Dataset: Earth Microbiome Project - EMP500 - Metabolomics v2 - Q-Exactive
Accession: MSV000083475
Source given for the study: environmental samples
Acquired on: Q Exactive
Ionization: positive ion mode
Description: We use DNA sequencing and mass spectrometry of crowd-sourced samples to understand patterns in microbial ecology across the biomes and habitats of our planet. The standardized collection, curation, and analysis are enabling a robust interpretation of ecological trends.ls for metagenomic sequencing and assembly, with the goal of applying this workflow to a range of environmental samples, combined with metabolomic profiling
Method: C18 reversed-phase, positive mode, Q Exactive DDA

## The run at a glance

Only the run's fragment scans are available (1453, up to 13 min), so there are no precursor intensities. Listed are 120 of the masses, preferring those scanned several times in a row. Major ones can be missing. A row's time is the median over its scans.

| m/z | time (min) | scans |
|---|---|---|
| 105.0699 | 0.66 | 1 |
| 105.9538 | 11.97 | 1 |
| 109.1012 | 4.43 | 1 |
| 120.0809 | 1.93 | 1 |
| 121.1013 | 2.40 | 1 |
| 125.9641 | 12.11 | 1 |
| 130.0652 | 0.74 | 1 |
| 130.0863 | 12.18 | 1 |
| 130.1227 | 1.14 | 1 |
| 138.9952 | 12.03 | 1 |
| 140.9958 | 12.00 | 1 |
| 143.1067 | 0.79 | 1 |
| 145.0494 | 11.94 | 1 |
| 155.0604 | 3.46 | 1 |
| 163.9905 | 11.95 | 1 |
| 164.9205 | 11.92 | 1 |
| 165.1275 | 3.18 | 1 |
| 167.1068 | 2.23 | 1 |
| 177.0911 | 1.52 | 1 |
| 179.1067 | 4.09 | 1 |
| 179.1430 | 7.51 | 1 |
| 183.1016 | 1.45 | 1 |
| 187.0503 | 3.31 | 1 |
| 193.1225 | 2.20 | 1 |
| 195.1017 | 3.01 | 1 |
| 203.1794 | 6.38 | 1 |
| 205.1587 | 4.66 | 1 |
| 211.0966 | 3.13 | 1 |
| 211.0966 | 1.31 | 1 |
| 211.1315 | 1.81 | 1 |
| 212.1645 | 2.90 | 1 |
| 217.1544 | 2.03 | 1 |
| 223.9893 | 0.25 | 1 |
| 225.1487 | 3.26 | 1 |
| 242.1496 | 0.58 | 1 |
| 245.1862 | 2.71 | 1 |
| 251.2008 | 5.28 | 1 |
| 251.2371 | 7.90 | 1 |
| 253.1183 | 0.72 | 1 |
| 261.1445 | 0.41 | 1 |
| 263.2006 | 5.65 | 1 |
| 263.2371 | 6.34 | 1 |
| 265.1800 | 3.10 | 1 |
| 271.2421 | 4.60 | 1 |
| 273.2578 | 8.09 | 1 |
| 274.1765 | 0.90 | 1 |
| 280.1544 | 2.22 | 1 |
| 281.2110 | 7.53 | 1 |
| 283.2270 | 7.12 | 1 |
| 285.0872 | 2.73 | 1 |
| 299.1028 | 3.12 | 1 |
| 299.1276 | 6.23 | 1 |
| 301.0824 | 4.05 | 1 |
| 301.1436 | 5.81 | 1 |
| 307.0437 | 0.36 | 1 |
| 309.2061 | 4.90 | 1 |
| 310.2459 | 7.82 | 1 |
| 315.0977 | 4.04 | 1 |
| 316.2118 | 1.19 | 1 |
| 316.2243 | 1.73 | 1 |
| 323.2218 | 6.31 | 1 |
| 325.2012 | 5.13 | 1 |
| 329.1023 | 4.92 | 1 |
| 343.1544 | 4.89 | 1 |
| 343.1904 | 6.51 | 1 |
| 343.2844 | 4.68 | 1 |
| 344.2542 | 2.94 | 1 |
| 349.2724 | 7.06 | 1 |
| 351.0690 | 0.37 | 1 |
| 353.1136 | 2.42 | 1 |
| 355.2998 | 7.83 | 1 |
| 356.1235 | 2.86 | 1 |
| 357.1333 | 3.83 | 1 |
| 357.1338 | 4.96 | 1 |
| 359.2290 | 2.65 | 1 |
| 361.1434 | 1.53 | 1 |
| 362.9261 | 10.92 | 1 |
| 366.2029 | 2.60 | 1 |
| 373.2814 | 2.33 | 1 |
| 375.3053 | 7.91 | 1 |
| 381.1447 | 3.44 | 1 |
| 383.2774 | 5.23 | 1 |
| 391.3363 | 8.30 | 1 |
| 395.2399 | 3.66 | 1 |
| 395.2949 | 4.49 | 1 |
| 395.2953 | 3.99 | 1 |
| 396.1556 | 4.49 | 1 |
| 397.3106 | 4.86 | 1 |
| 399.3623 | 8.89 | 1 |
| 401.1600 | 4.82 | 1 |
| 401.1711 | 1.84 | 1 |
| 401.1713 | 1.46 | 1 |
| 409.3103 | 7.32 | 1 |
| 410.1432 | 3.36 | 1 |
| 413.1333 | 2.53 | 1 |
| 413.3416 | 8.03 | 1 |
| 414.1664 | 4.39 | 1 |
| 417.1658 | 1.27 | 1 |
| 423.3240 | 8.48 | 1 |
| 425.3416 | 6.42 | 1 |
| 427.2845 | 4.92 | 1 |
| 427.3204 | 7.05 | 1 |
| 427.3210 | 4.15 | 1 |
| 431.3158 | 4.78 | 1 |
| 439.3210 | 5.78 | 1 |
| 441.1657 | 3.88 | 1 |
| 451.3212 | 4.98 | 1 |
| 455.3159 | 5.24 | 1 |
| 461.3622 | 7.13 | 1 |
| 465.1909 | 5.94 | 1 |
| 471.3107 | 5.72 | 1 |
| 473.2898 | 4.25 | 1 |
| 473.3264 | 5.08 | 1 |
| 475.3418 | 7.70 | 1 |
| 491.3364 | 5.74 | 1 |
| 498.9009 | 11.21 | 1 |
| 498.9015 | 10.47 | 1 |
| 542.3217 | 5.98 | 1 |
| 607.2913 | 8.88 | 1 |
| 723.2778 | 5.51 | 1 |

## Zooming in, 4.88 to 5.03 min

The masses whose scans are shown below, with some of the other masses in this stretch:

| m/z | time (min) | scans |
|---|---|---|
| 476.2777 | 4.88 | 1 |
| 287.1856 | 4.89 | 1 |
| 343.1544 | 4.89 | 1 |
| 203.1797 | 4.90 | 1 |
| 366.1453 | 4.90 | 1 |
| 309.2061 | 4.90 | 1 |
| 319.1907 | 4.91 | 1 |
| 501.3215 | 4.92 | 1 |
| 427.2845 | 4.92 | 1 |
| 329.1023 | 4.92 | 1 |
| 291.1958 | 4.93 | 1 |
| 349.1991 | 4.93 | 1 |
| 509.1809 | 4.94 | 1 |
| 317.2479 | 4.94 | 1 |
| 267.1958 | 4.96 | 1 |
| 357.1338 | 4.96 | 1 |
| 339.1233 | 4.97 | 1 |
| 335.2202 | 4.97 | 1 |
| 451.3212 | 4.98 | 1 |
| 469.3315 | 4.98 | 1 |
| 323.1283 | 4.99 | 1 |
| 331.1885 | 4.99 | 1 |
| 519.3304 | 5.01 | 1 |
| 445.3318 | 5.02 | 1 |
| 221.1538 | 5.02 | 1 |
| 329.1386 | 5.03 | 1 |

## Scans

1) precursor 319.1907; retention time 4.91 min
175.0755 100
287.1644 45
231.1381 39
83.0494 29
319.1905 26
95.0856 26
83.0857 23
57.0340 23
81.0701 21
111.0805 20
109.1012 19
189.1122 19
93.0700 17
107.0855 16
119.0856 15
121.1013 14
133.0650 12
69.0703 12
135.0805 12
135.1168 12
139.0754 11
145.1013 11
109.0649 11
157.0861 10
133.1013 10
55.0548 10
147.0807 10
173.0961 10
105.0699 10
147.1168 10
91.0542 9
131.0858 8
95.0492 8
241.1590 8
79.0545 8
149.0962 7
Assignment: The ion is C19H27O4+. (p = 1.00).
Assigned peaks:
55.0548 = C4H7+
57.0340 = C3H5O+
69.0703 = C5H9+
79.0545 = C6H7+
81.0701 = C6H9+
83.0494 = C5H7O+
83.0857 = C6H11+
91.0542 = C7H7+
93.0700 = C7H9+
95.0492 = C6H7O+
95.0856 = C7H11+
105.0699 = C8H9+
107.0855 = C8H11+
109.0649 = C7H9O+
109.1012 = C8H13+
111.0805 = C7H11O+
119.0856 = C9H11+
131.0858 = C10H11+
133.0650 = C9H9O+
135.0805 = C9H11O+
139.0754 = C8H11O2+
147.0807 = C10H11O+
149.0962 = C10H13O+
157.0861 = C8H13O3+
173.0961 = C12H13O+
175.0755 = C11H11O2+
189.1122 = C9H17O4+
231.1381 = C15H19O2+
241.1590 = C17H21O+
287.1644 = C18H23O3+
319.1905 = precursor

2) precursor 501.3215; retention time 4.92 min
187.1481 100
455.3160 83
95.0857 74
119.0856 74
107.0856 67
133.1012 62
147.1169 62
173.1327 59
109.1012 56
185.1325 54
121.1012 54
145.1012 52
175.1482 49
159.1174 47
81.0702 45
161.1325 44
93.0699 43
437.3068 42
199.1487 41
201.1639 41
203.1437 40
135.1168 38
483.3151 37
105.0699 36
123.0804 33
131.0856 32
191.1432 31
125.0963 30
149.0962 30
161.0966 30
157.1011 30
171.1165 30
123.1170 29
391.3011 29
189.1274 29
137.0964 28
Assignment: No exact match. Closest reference: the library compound, CC1(C(=O)O)CCC2(C)CCC3(C)C(=C2C1)CC(=O)C1C2(C)CCC(=O)C(C)(C)C2CCC13C ([M+H]+ 469.3312), shifted by +31.9898 (+O2). Ion C30H45O6+, neutral C30H44O6. The formula is firmer than the structure.
Assigned peaks:
81.0702 = C6H9+
93.0699 = C7H9+
95.0857 = C7H11+
105.0699 = C8H9+
107.0856 = C8H11+
109.1012 = C8H13+
119.0856 = C9H11+
123.0804 = C8H11O+
123.1170 = C9H15+
131.0856 = C10H11+
137.0964 = C9H13O+
149.0962 = C10H13O+
157.1011 = C12H13+
159.1174 = C12H15+
161.0966 = C11H13O+
161.1325 = C12H17+
171.1165 = C13H15+
173.1327 = C13H17+
175.1482 = C13H19+
187.1481 = C14H19+
199.1487 = C15H19+
455.3160 = C29H43O4+

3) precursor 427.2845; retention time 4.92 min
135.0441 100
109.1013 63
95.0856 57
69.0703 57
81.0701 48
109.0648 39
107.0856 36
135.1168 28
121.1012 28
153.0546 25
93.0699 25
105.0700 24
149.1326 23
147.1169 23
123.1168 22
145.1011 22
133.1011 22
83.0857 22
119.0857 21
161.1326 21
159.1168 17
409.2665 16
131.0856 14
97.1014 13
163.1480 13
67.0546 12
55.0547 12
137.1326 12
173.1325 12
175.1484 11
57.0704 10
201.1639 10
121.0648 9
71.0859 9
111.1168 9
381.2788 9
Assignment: Tentative composition C27H39O4+. (p = 0.77).
Assigned peaks:
55.0547 = C4H7+
57.0704 = C4H9+
67.0546 = C5H7+
69.0703 = C5H9+
71.0859 = C5H11+
81.0701 = C6H9+
83.0857 = C6H11+
93.0699 = C7H9+
95.0856 = C7H11+
97.1014 = C7H13+
105.0700 = C8H9+
107.0856 = C8H11+
109.0648 = C7H9O+
109.1013 = C8H13+
111.1168 = C8H15+
119.0857 = C9H11+
121.0648 = C8H9O+
123.1168 = C9H15+
131.0856 = C10H11+
135.0441 = C8H7O2+
137.1326 = C10H17+
149.1326 = C11H17+
153.0546 = C8H9O3+
159.1168 = C12H15+
161.1326 = C12H17+
163.1480 = C12H19+
173.1325 = C13H17+
175.1484 = C13H19+
201.1639 = C15H21+
381.2788 = C26H37O2+

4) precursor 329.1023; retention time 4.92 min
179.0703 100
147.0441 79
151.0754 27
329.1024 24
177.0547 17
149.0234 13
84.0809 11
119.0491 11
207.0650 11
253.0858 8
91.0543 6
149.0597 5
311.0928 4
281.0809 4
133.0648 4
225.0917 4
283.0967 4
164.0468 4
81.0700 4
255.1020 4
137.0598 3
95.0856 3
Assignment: Level 4: C18H17O6+.
Assigned peaks:
91.0543 = C7H7+
119.0491 = C8H7O+
133.0648 = C9H9O+
147.0441 = C9H7O2+
149.0234 = C8H5O3+
149.0597 = C9H9O2+
151.0754 = C9H11O2+
177.0547 = C10H9O3+
179.0703 = C10H11O3+
207.0650 = C11H11O4+
225.0917 = C15H13O2+
253.0858 = C16H13O3+
281.0809 = C17H13O4+
329.1024 = precursor

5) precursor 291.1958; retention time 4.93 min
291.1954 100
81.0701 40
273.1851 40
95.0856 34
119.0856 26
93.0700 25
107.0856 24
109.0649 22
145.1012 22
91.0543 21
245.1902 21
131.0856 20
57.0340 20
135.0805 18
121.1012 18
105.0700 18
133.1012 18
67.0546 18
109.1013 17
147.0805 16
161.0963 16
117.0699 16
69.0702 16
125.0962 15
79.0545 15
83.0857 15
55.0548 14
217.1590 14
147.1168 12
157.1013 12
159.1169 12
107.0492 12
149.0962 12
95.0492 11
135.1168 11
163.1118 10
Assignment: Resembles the [M+H-H2O]+ spectrum of FA 18:3;O2 (m/z 293.2111); the precursor differs by -H2. Ion formula C18H27O3+. The formula is firmer than the structure.
Assigned peaks:
55.0548 = C4H7+
57.0340 = C3H5O+
67.0546 = C5H7+
69.0702 = C5H9+
79.0545 = C6H7+
81.0701 = C6H9+
83.0857 = C6H11+
91.0543 = C7H7+
93.0700 = C7H9+
95.0492 = C6H7O+
95.0856 = C7H11+
105.0700 = C8H9+
107.0492 = C7H7O+
107.0856 = C8H11+
109.0649 = C7H9O+
109.1013 = C8H13+
117.0699 = C9H9+
119.0856 = C9H11+
125.0962 = C8H13O+
131.0856 = C10H11+
135.0805 = C9H11O+
147.0805 = C10H11O+
149.0962 = C10H13O+
157.1013 = C12H13+
159.1169 = C12H15+
161.0963 = C11H13O+
163.1118 = C11H15O+
273.1851 = C18H25O2+
291.1954 = precursor

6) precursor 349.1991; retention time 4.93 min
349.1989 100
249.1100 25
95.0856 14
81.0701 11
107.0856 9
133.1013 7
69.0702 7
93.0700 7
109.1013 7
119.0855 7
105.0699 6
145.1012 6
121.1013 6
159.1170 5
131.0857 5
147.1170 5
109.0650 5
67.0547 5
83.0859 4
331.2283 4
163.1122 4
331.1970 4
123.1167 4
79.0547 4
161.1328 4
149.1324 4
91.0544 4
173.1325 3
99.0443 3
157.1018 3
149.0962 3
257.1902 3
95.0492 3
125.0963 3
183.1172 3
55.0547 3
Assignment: Tentative composition C18H30NaO5+. This scan alone may not settle the call. (p = 0.78).
Assigned peaks:
55.0547 = C4H7+
67.0547 = C5H7+
69.0702 = C5H9+
79.0547 = C6H7+
81.0701 = C6H9+
83.0859 = C6H11+
91.0544 = C7H7+
93.0700 = C7H9+
95.0492 = C6H7O+
95.0856 = C7H11+
99.0443 = C5H7O2+
105.0699 = C8H9+
107.0856 = C8H11+
109.0650 = C7H9O+
109.1013 = C8H13+
119.0855 = C9H11+
123.1167 = C9H15+
125.0963 = C8H13O+
131.0857 = C10H11+
149.0962 = C10H13O+
149.1324 = C11H17+
157.1018 = C12H13+
159.1170 = C12H15+
161.1328 = C12H17+
163.1122 = C11H15O+
173.1325 = C13H17+
183.1172 = C14H15+
249.1100 = C12H18NaO4+
257.1902 = C18H25O+
349.1989 = precursor

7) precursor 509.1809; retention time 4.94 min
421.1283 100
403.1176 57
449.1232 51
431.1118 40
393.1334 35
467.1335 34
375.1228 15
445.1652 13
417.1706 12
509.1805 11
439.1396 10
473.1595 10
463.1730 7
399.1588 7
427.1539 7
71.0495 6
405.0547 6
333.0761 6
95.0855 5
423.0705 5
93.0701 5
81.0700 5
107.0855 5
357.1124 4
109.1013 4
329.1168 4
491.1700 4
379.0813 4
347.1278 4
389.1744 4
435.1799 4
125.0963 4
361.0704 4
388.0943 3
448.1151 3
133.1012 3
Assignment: Tentative composition C28H29O9+. (p = 0.87).
Assigned peaks:
71.0495 = C4H7O+
81.0700 = C6H9+
93.0701 = C7H9+
95.0855 = C7H11+
107.0855 = C8H11+
109.1013 = C8H13+
329.1168 = C22H17O3+
333.0761 = C20H13O5+
357.1124 = C23H17O4+
375.1228 = C23H19O5+
393.1334 = C23H21O6+
399.1588 = C26H23O4+
403.1176 = C24H19O6+
417.1706 = C26H25O5+
421.1283 = C24H21O7+
423.0705 = C22H15O9+
427.1539 = C27H23O5+
431.1118 = C25H19O7+
439.1396 = C24H23O8+
445.1652 = C27H25O6+
449.1232 = C25H21O8+
467.1335 = C25H23O9+
473.1595 = C28H25O7+
509.1805 = precursor

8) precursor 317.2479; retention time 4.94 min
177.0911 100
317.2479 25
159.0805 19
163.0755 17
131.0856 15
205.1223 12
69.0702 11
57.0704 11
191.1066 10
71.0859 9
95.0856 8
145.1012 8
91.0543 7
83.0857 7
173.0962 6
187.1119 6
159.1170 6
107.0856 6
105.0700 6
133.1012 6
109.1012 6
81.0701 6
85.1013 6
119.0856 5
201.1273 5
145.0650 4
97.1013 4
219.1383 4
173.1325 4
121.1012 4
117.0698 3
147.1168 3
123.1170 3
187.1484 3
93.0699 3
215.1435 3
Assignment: The ion is C21H33O2+. (p = 1.00).
Assigned peaks:
57.0704 = C4H9+
69.0702 = C5H9+
71.0859 = C5H11+
81.0701 = C6H9+
83.0857 = C6H11+
85.1013 = C6H13+
91.0543 = C7H7+
95.0856 = C7H11+
97.1013 = C7H13+
105.0700 = C8H9+
107.0856 = C8H11+
109.1012 = C8H13+
119.0856 = C9H11+
131.0856 = C10H11+
145.0650 = C10H9O+
159.0805 = C11H11O+
159.1170 = C12H15+
163.0755 = C10H11O2+
173.0962 = C12H13O+
177.0911 = C11H13O2+
187.1119 = C13H15O+
191.1066 = C12H15O2+
201.1273 = C14H17O+
205.1223 = C13H17O2+
317.2479 = precursor

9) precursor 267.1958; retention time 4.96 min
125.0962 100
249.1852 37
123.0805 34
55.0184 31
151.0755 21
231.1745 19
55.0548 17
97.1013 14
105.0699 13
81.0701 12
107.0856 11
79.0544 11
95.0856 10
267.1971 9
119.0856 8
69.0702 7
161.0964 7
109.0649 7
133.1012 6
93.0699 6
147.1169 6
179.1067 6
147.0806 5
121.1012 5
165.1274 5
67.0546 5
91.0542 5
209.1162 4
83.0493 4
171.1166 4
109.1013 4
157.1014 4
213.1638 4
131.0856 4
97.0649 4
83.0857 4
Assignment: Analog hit: FA 18:2;O3 | [M+H-2H2O]+ | delta -26.0157 | -C2H2. Ion formula C16H27O3+. The formula is firmer than the structure.
Assigned peaks:
55.0184 = C3H3O+
55.0548 = C4H7+
67.0546 = C5H7+
69.0702 = C5H9+
79.0544 = C6H7+
81.0701 = C6H9+
83.0493 = C5H7O+
83.0857 = C6H11+
91.0542 = C7H7+
93.0699 = C7H9+
95.0856 = C7H11+
97.0649 = C6H9O+
97.1013 = C7H13+
105.0699 = C8H9+
107.0856 = C8H11+
109.0649 = C7H9O+
109.1013 = C8H13+
119.0856 = C9H11+
123.0805 = C8H11O+
125.0962 = C8H13O+
131.0856 = C10H11+
171.1166 = C13H15+
213.1638 = C16H21+
231.1745 = C16H23O+
249.1852 = C16H25O2+
267.1971 = precursor

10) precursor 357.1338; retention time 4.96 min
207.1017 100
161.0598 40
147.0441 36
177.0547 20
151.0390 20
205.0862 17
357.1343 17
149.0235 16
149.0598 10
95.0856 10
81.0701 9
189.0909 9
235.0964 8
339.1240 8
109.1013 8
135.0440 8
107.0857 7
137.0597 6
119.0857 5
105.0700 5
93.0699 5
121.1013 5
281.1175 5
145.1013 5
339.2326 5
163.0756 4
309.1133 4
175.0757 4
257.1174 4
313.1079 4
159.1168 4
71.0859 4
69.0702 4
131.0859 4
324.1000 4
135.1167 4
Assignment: The ion is C20H21O6+. (p = 1.00).
Assigned peaks:
71.0859 = C5H11+
81.0701 = C6H9+
93.0699 = C7H9+
95.0856 = C7H11+
105.0700 = C8H9+
107.0857 = C8H11+
109.1013 = C8H13+
119.0857 = C9H11+
135.0440 = C8H7O2+
137.0597 = C8H9O2+
147.0441 = C9H7O2+
149.0235 = C8H5O3+
149.0598 = C9H9O2+
151.0390 = C8H7O3+
159.1168 = C12H15+
161.0598 = C10H9O2+
163.0756 = C10H11O2+
175.0757 = C11H11O2+
177.0547 = C10H9O3+
189.0909 = C12H13O2+
205.0862 = C12H13O3+
207.1017 = C12H15O3+
235.0964 = C13H15O4+
257.1174 = C16H17O3+
281.1175 = C18H17O3+
313.1079 = C18H17O5+
357.1343 = precursor

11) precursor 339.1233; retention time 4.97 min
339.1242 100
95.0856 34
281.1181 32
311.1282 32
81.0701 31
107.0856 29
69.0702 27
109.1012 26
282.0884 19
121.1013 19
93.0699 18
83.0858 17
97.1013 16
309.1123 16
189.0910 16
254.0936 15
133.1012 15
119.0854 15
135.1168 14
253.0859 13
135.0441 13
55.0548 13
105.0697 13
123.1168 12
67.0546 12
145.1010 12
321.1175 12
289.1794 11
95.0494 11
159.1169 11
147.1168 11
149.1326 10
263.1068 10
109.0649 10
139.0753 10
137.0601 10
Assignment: Tentative composition C20H19O5+. (p = 0.90).
Assigned peaks:
55.0548 = C4H7+
67.0546 = C5H7+
69.0702 = C5H9+
81.0701 = C6H9+
83.0858 = C6H11+
93.0699 = C7H9+
95.0494 = C6H7O+
95.0856 = C7H11+
105.0697 = C8H9+
107.0856 = C8H11+
109.0649 = C7H9O+
109.1012 = C8H13+
119.0854 = C9H11+
135.0441 = C8H7O2+
137.0601 = C8H9O2+
139.0753 = C8H11O2+
159.1169 = C12H15+
189.0910 = C12H13O2+
253.0859 = C16H13O3+
254.0936 = C16H14O3+•
263.1068 = C18H15O2+
281.1181 = C18H17O3+
282.0884 = C17H14O4+•
309.1123 = C19H17O4+
311.1282 = C19H19O4+
339.1242 = precursor

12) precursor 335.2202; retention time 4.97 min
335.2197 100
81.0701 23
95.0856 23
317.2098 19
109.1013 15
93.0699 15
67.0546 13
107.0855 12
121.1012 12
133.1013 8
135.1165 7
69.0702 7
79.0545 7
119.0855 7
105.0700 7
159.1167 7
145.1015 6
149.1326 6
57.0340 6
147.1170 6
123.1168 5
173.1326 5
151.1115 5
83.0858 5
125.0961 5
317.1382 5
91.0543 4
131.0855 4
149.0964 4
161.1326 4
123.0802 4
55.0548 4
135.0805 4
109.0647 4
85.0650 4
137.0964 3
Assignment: Losses from the precursor: H2O to 317.2098. Small ions: 173.1326 C13H17+, 161.1326 C12H17+, 159.1167 C12H15+, 151.1115 C10H15O+, 149.1326 C11H17+, 149.0964 C10H13O+, 137.0964 C9H13O+, 135.0805 C9H11O+, 131.0855 C10H11+, 125.0961 C8H13O+, 123.1168 C9H15+, 123.0802 C8H11O+, 119.0855 C9H11+, 109.1013 C8H13+, 109.0647 C7H9O+, 107.0855 C8H11+, 105.0700 C8H9+, 95.0856 C7H11+, 93.0699 C7H9+, 91.0543 C7H7+, 85.0650 C5H9O+, 83.0858 C6H11+, 81.0701 C6H9+, 79.0545 C6H7+, 69.0702 C5H9+, 67.0546 C5H7+, 57.0340 C3H5O+, 55.0548 C4H7+. Possible markers: 91.0543 (benzyl or tropylium). Tentative formulas, best first: C18H32NaO4+, score 0.23. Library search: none.

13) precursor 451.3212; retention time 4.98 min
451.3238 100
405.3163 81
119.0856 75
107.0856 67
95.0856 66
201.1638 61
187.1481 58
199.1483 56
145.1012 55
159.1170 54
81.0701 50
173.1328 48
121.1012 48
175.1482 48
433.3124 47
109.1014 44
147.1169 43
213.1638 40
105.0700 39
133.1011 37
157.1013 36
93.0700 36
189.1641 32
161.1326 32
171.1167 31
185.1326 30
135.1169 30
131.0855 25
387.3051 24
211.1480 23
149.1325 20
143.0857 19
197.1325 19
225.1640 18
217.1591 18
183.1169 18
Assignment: [M+H]+ of C30H42O3. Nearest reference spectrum Dysolenticin B, CC1(C)C(=O)CCC2(C)C3CCC4(C)C(C5=CC(C=C(C)C)OC5=O)CCC4(C)C3=CCC12; the fit is partial, so an isomer is as likely. Class: Prenol lipids.
Assigned peaks:
107.0856 = C8H11+
119.0856 = C9H11+
131.0855 = C10H11+
143.0857 = C11H11+
149.1325 = C11H17+
157.1013 = C12H13+
159.1170 = C12H15+
161.1326 = C12H17+
171.1167 = C13H15+
173.1328 = C13H17+
175.1482 = C13H19+
183.1169 = C14H15+
185.1326 = C14H17+
187.1481 = C14H19+
189.1641 = C14H21+
197.1325 = C15H17+
199.1483 = C15H19+
201.1638 = C15H21+
211.1480 = C16H19+
213.1638 = C16H21+
217.1591 = C15H21O+
225.1640 = C17H21+
387.3051 = C29H39+
405.3163 = C29H41O+
451.3238 = precursor

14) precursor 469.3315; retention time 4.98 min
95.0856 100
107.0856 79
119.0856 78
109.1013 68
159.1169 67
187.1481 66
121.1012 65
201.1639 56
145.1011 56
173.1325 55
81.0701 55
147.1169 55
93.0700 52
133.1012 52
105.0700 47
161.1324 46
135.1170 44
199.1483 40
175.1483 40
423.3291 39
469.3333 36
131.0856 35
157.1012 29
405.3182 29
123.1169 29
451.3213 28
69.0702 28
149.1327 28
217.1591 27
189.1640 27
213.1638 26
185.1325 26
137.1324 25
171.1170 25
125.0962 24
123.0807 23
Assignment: Likely formula C30H44O4 ([M+H]+, ion C30H45O4+). (p = 0.80).
Assigned peaks:
69.0702 = C5H9+
81.0701 = C6H9+
93.0700 = C7H9+
95.0856 = C7H11+
105.0700 = C8H9+
107.0856 = C8H11+
109.1013 = C8H13+
119.0856 = C9H11+
123.0807 = C8H11O+
123.1169 = C9H15+
125.0962 = C8H13O+
131.0856 = C10H11+
137.1324 = C10H17+
149.1327 = C11H17+
157.1012 = C12H13+
159.1169 = C12H15+
161.1324 = C12H17+
171.1170 = C13H15+
173.1325 = C13H17+
175.1483 = C13H19+
185.1325 = C14H17+
187.1481 = C14H19+
189.1640 = C14H21+
199.1483 = C15H19+
201.1639 = C15H21+
213.1638 = C16H21+
217.1591 = C15H21O+
451.3213 = C30H43O3+
469.3333 = precursor
Chance of each structure for C30H44O4 [M+H]+:
0.07 CC1(C(=O)O)CCC2(C)CCC3(C)C(=C2C1)CC(=O)C1C2(C)CCC(=O)C(C)(C)C2CCC13C
0.03 CC1(C)CCC23CCC4(C)C(CCC5C6(C)CC(=O)C(=O)C(C)(C)C6CCC54C)C2C1OC3=O
0.90 none of these

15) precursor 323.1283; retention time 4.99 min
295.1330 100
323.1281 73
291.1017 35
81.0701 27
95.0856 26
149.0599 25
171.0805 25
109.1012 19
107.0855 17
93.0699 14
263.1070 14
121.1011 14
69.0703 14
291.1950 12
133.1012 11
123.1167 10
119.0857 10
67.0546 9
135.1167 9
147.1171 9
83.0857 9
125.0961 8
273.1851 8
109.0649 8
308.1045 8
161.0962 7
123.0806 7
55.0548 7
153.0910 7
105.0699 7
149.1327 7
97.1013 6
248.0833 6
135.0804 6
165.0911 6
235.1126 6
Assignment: The ion is C20H19O4+. (p = 0.95).
Assigned peaks:
55.0548 = C4H7+
67.0546 = C5H7+
69.0703 = C5H9+
81.0701 = C6H9+
83.0857 = C6H11+
93.0699 = C7H9+
95.0856 = C7H11+
105.0699 = C8H9+
107.0855 = C8H11+
109.0649 = C7H9O+
109.1012 = C8H13+
119.0857 = C9H11+
123.0806 = C8H11O+
125.0961 = C8H13O+
135.0804 = C9H11O+
149.0599 = C9H9O2+
153.0910 = C9H13O2+
161.0962 = C11H13O+
165.0911 = C10H13O2+
171.0805 = C12H11O+
235.1126 = C17H15O+
263.1070 = C18H15O2+
291.1017 = C19H15O3+
295.1330 = C19H19O3+
323.1281 = precursor

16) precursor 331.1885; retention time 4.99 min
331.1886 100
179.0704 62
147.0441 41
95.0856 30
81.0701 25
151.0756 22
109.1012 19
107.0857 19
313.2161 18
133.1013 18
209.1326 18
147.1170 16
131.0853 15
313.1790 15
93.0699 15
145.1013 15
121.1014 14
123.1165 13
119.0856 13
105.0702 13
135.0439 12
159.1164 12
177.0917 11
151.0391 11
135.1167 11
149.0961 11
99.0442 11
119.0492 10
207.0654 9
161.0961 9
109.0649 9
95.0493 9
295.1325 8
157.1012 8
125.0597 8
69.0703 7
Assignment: Tentative composition C18H28NaO4+. Another ion of the same compound would help confirm this. (p = 0.87).
Assigned peaks:
69.0703 = C5H9+
81.0701 = C6H9+
93.0699 = C7H9+
95.0493 = C6H7O+
95.0856 = C7H11+
99.0442 = C5H7O2+
105.0702 = C8H9+
107.0857 = C8H11+
109.0649 = C7H9O+
109.1012 = C8H13+
119.0492 = C8H7O+
119.0856 = C9H11+
123.1165 = C9H15+
125.0597 = C7H9O2+
131.0853 = C10H11+
135.0439 = C8H7O2+
147.0441 = C9H7O2+
149.0961 = C10H13O+
151.0391 = C8H7O3+
151.0756 = C9H11O2+
157.1012 = C12H13+
159.1164 = C12H15+
161.0961 = C11H13O+
177.0917 = C11H13O2+
179.0704 = C10H11O3+
209.1326 = C16H17+
331.1886 = precursor

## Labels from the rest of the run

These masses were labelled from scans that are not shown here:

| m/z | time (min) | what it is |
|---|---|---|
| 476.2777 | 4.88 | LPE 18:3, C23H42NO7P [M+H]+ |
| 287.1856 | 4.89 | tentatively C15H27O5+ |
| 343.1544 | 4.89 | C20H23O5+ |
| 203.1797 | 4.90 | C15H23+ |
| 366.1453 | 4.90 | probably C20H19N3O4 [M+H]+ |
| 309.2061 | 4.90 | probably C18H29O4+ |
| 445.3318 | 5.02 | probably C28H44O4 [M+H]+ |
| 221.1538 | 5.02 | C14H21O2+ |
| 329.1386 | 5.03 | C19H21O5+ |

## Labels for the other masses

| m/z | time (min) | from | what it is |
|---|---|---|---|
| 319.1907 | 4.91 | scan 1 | C19H27O4+ |
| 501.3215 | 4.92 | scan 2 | probably C30H44O6 [M+H]+ |
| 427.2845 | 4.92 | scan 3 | tentatively C27H39O4+ |
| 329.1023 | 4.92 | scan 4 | C18H17O6+ |
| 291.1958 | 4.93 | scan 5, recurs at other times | C18H27O3+ (perhaps background, or a peak's tail) |
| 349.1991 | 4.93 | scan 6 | tentatively C18H30NaO5+ |
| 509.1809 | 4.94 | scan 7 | tentatively C28H29O9+ |
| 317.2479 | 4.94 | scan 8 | C21H33O2+ |
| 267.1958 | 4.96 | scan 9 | C16H27O3+ |
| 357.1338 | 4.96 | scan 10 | C20H21O6+ |
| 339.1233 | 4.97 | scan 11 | tentatively C20H19O5+ |
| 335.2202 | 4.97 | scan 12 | unassigned |
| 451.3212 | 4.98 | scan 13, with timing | tentatively Dysolenticin B or an isomer, C30H42O3 [M+H]+, though it may just be [M+H-H2O]+ of the molecule that gives 469.3315 (C30H44O4) |
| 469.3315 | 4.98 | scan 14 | probably C30H44O4 [M+H]+ |
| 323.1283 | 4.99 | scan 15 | C20H19O4+ |
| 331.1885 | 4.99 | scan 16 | tentatively C18H28NaO4+ |
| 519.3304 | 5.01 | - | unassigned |